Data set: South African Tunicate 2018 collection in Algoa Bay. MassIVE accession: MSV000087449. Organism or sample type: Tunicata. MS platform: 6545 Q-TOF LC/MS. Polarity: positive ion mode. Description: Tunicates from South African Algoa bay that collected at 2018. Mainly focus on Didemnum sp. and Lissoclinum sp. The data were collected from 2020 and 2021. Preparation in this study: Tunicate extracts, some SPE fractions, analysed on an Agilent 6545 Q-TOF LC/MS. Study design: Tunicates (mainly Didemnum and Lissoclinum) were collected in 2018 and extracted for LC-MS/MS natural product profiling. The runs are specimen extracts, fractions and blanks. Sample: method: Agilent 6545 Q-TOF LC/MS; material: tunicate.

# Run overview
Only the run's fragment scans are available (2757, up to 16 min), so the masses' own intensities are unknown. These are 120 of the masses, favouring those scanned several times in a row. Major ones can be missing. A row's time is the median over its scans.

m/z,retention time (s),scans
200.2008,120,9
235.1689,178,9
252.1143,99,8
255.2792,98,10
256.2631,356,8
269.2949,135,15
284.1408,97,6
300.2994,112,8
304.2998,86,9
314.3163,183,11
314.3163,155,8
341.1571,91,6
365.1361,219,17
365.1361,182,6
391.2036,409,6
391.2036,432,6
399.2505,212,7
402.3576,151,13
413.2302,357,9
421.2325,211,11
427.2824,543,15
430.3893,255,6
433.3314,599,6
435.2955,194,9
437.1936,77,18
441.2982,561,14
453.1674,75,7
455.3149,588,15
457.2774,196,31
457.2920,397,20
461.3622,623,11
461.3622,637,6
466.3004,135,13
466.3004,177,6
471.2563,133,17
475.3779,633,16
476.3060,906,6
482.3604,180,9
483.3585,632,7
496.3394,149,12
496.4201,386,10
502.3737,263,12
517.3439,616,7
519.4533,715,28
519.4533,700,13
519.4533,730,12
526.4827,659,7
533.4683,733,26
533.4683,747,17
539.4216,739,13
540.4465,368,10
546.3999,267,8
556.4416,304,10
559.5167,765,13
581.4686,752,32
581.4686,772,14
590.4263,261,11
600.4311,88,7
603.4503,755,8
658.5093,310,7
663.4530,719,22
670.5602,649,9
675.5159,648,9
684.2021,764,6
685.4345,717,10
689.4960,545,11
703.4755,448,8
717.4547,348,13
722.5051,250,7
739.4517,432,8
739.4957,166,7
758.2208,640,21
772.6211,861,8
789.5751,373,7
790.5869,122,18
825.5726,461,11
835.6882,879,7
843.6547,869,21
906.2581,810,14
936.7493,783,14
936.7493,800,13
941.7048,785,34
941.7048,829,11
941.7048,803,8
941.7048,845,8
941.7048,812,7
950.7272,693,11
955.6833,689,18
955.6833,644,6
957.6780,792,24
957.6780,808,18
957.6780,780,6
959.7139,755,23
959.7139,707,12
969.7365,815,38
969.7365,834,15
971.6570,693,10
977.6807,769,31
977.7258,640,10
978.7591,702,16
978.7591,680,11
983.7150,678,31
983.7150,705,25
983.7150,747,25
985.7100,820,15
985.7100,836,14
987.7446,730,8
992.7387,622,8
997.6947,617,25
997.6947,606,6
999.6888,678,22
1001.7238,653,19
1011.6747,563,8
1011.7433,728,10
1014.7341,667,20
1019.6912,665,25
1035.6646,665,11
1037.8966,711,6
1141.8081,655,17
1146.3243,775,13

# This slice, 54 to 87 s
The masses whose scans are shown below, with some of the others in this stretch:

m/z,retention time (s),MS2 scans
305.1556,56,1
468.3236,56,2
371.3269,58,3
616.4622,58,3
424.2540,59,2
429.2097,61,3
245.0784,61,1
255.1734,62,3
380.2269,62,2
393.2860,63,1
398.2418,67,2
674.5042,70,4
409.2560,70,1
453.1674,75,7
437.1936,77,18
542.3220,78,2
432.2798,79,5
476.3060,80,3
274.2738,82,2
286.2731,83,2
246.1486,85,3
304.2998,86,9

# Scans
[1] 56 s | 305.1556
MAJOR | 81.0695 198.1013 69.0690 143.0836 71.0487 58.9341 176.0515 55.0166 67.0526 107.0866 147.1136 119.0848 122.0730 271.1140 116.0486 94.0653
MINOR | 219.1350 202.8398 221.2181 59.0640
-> Low-mass fragments fit 119.0848 C9H11+, 94.0653 C6H8N+, 81.0695 C6H9+, 69.0690 C5H9+. Formula: undetermined. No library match.

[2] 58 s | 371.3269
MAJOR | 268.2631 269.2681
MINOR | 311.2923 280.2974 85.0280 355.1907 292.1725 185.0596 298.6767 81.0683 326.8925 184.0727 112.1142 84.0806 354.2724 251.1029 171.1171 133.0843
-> Tentative composition C21H43N2O3+. This scan alone may not settle the call.
Peak assignments:
- 268.2631 C17H34NO+
- 85.0280 C4H5O2+

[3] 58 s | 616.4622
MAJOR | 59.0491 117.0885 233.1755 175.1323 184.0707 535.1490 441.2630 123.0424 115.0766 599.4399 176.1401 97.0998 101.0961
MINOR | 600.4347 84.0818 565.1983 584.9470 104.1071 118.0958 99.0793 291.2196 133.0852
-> [M+NH4]+ of C30H62O11; best candidate, uncertain: PPG (10), CC(O)COC(C)COC(C)COC(C)COC(C)COC(C)COC(C)COC(C)COC(C)COC(C)CO.

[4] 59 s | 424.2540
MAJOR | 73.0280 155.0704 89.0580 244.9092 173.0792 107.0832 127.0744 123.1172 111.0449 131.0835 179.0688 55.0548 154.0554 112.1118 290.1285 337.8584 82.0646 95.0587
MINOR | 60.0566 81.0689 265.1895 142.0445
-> Tentative composition C19H38NO9+.
Peak assignments:
- 155.0704 C8H11O3+
- 127.0744 C7H11O2+
- 123.1172 C9H15+
- 112.1118 C7H14N+
- 111.0449 C6H7O2+
- 82.0646 C5H8N+
- 81.0689 C6H9+
- 73.0280 C3H5O2+
- 55.0548 C4H7+

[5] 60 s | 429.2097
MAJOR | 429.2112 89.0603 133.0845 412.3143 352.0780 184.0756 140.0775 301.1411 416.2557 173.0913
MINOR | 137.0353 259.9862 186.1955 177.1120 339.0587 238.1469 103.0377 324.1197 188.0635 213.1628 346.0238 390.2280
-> Low-mass fragments fit 173.0913 C7H13N2O3+, 89.0603 C4H9O2+. Possible markers: 89.0603 (polyethylene glycol unit). Formula: undetermined. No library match.

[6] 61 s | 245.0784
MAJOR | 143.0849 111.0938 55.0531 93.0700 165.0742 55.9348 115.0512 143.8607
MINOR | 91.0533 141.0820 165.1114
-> C12H14NaO4+; most likely C12H14O4 as [M+Na]+. No structure assigned.

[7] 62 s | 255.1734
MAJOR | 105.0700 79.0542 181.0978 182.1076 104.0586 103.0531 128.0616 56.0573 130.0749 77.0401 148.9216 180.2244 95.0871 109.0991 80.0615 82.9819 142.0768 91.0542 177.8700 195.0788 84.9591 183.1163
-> Tentative composition C18H23O+. This scan alone may not settle the call.

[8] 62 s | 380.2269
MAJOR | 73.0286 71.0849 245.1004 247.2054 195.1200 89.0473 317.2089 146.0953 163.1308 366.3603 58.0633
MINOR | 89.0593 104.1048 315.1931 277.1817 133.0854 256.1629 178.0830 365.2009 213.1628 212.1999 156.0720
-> Low-mass fragments fit 89.0593 C4H9O2+, 73.0286 C3H5O2+, 71.0849 C5H11+. Formula: undetermined. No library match.

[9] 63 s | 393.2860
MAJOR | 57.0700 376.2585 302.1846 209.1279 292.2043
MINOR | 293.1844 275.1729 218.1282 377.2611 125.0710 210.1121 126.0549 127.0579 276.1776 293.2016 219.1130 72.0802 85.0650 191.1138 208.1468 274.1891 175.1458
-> [M+NH4]+ of C21H33N3O3; best candidate, uncertain: CC(C)(C)C(=O)Nc1cc(NC(=O)C(C)(C)C)cc(NC(=O)C(C)(C)C)c1.
Possible structures for C21H33N3O3 [M+NH4]+ (probability):
- CC(C)(C)C(=O)Nc1cc(NC(=O)C(C)(C)C)cc(NC(=O)C(C)(C)C)c1: 0.70
- CC(C)(C)C(=O)Nc1cccc(NC(=O)C(C)(C)C)c1NC(=O)C(C)(C)C: 0.04
- something else: 0.26
Peak assignments:
- 376.2585 C21H34N3O3+
- 293.2016 C20H25N2+
- 293.1844 C16H25N2O3+
- 292.2043 C18H28O3+•
- 219.1130 C12H15N2O2+
- 218.1282 C12H16N3O+
- 210.1121 C11H16NO3+
- 209.1279 C11H17N2O2+
- 191.1138 C6H15N4O3+
- 126.0549 C6H8NO2+
- 125.0710 C6H9N2O+
- 85.0650 C5H9O+
- 72.0802 C4H10N+
- 57.0700 C4H9+

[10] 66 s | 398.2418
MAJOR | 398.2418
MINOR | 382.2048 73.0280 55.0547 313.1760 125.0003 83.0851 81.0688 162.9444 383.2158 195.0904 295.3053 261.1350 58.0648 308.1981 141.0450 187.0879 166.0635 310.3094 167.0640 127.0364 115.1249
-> Elutes with scan 9, and the two masses fit one molecule, C21H33N3O3, as [M+NH4]+ there and [M+Na]+ here. So this ion is probably C21H33N3NaO3+.
Peak assignments:
- 398.2418 C21H33N3NaO3+ (precursor)
- 383.2158 C20H30N3NaO3+•
- 261.1350 C15H19NO3+•
- 195.0904 C13H11N2+
- 166.0635 C10H9NNa+
- 141.0450 C9H5N2+
- 127.0364 C4H8NaO3+
- 83.0851 C6H11+
- 81.0688 C6H9+
- 73.0280 C3H5O2+
- 58.0648 C3H8N+
- 55.0547 C4H7+

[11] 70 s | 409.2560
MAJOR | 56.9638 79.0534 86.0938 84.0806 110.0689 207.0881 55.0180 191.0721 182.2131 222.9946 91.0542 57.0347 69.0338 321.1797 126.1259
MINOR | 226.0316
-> Low-mass fragments fit 91.0542 C7H7+, 84.0806 C5H10N+, 79.0534 C6H7+, 69.0338 C4H5O+, 55.0180 C3H3O+. Possible markers: 91.0542 (benzyl or tropylium), 84.0806 (lysine or pipecolate immonium). Formula: undetermined. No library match.

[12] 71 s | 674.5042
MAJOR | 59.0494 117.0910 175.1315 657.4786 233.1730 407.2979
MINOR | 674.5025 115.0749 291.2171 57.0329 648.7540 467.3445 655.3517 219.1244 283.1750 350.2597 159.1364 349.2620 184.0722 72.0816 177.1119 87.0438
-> [M+NH4]+ of C33H68O12, probably PPG (11), CC(O)COC(C)COC(C)COC(C)COC(C)COC(C)COC(C)COC(C)COC(C)COC(C)COC(C)CO. Likely class: Organooxygen compounds.
Possible structures for C33H68O12 [M+NH4]+ (probability):
- PPG (11), CC(O)COC(C)COC(C)COC(C)COC(C)COC(C)COC(C)COC(C)COC(C)COC(C)COC(C)CO: 0.83
- something else: 0.17
Peak assignments:
- 674.5025 C33H72NO12+ (precursor)
- 657.4786 C33H69O12+
- 291.2171 C15H31O5+
- 283.1750 C12H27O7+
- 177.1119 C8H17O4+
- 117.0910 C6H13O2+
- 115.0749 C6H11O2+
- 87.0438 C4H7O2+
- 59.0494 C3H7O+
- 57.0329 C3H5O+

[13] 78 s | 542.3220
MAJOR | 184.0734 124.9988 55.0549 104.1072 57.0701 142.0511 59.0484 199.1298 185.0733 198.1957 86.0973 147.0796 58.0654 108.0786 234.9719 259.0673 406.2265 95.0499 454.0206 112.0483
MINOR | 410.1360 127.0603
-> [M+H]+ of LPC 20:5, C28H48NO7P (rule-based lipid annotation).
Peak assignments:
- 406.2265 C23H35O4P+•
- 147.0796 C10H11O+
- 124.9988 C2H6O4P+
- 104.1072 C5H14NO+
- 95.0499 C6H7O+
- 86.0973 C5H12N+
- 59.0484 C3H7O+
- 58.0654 C3H8N+
- 57.0701 C4H9+
- 55.0549 C4H7+

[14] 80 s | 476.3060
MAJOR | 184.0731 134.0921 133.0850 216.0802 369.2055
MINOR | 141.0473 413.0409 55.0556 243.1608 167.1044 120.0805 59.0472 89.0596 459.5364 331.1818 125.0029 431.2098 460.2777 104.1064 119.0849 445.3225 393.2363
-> Low-mass fragments fit 120.0805 C8H10N+, 89.0596 C4H9O2+. Formula: undetermined. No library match.

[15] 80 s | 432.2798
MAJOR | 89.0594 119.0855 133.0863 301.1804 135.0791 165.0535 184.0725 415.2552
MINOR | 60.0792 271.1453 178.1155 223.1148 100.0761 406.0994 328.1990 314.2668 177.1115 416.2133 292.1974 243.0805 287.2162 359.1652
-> [M+NH4]+ of C18H38O10, probably Nonaethylene glycol, OCCOCCOCCOCCOCCOCCOCCOCCOCCO. Likely class: Organooxygen compounds. This scan alone may not settle the call.
Possible structures for C18H38O10 [M+NH4]+ (probability):
- Nonaethylene glycol, OCCOCCOCCOCCOCCOCCOCCOCCOCCO: 0.72
- something else: 0.28
Peak assignments:
- 415.2552 C18H39O10+
- 177.1115 C8H17O4+ (*CCOCCOCCOCCO)
- 133.0863 C6H13O3+ (*CCOCCOCCO)
- 119.0855 C9H11+
- 89.0594 C4H9O2+ (*CCOCCO)

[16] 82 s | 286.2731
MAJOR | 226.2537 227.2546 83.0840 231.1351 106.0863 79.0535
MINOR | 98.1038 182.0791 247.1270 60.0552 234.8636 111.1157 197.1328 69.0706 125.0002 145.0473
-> Tentative composition C17H36NO2+.
Possible structures (probability):
- 2-aminoheptadecanoic acid, CCCCCCCCCCCCCCCC(N)C(=O)O as [M+H]+: 0.04
- 12Z-Pentadecenyl acetate, CCC=CCCCCCCCCCCCOC(C)=O as [M+NH4]+: 0.03
- 3-(tetradecylamino)propanoic acid, CCCCCCCCCCCCCCNCCC(=O)O as [M+H]+: 0.03
- something else: 0.90
Peak assignments:
- 226.2537 C15H32N+
- 106.0863 C4H12NO2+
- 79.0535 C6H7+
- 69.0706 C5H9+

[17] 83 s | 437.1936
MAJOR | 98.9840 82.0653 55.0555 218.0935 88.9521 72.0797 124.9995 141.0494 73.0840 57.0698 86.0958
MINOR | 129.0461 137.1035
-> Low-mass fragments fit 86.0958 C5H12N+, 82.0653 C5H8N+, 57.0698 C4H9+. Possible markers: 86.0958 (leucine or isoleucine immonium). Formula: undetermined. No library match.

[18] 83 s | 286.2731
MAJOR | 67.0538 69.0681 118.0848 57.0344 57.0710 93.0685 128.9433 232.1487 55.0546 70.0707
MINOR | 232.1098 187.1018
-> Ion formula C17H36NO2+; adduct and structure open.

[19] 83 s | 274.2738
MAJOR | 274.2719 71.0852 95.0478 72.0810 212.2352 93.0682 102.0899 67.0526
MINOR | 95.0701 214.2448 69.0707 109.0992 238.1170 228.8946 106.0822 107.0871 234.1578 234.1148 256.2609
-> Low-mass fragments fit 72.0810 C4H10N+, 71.0852 C5H11+, 69.0707 C5H9+. Formula: undetermined. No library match.

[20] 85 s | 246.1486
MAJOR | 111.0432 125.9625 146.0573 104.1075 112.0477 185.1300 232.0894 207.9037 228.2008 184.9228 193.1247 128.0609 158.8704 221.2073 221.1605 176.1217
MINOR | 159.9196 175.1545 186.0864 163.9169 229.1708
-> Tentative composition C15H20NO2+. Some main peaks are unassigned, so the spectrum may be mixed.

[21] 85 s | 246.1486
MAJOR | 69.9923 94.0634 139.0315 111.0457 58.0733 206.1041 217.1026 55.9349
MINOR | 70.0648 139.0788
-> Tentative composition C15H20NO2+. This scan alone may not settle the call. Some main peaks are unassigned, so the spectrum may be mixed.

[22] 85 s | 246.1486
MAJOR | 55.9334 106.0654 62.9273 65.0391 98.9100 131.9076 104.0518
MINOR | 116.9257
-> Tentative composition C15H20NO2+. Some main peaks are unassigned, so the spectrum may be mixed.

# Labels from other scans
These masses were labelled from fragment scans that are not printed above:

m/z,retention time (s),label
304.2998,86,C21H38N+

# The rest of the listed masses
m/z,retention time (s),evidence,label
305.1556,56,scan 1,unknown
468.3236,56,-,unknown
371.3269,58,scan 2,tentatively C21H43N2O3+
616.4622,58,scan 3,"tentatively PPG (10), C30H62O11 [M+NH4]+, usually a lab contaminant"
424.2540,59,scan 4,tentatively C19H38NO9+
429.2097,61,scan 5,unknown
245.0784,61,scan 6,probably C12H14O4 [M+Na]+
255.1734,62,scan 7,tentatively C18H23O+
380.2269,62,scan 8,unknown
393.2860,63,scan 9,"tentatively CC(C)(C)C(=O)Nc1cc(NC(=O)C(C)(C)C)cc(NC(=O)C(C)(C)C)c1, C21H33N3O3 [M+NH4]+, usually a lab contaminant"
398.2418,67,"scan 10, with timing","probably [M+Na]+ of the molecule that gives 393.2860 (C21H33N3O3), usually a lab contaminant"
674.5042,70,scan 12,"likely PPG (11), C33H68O12 [M+NH4]+, usually a lab contaminant"
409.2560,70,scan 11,unknown
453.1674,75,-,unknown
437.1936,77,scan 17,unknown
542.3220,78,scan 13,"LPC 20:5, C28H48NO7P [M+H]+"
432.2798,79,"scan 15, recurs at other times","likely Nonaethylene glycol, C18H38O10 [M+NH4]+, usually a lab contaminant (perhaps background, or a peak's tail)"
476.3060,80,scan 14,unknown
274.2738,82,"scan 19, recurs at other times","unknown (perhaps background, or a peak's tail)"
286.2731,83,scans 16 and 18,tentatively C17H36NO2+
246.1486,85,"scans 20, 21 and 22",tentatively C15H20NO2+ (the spectrum may be mixed)

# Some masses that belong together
- At 63 s, 2 masses probably come from one molecule, tentatively CC(C)(C)C(=O)Nc1cc(NC(=O)C(C)(C)C)cc(NC(=O)C(C)(C)C)c1 (C21H33N3O3), usually a lab contaminant: 393.2860 [M+NH4]+ and 398.2418 [M+Na]+.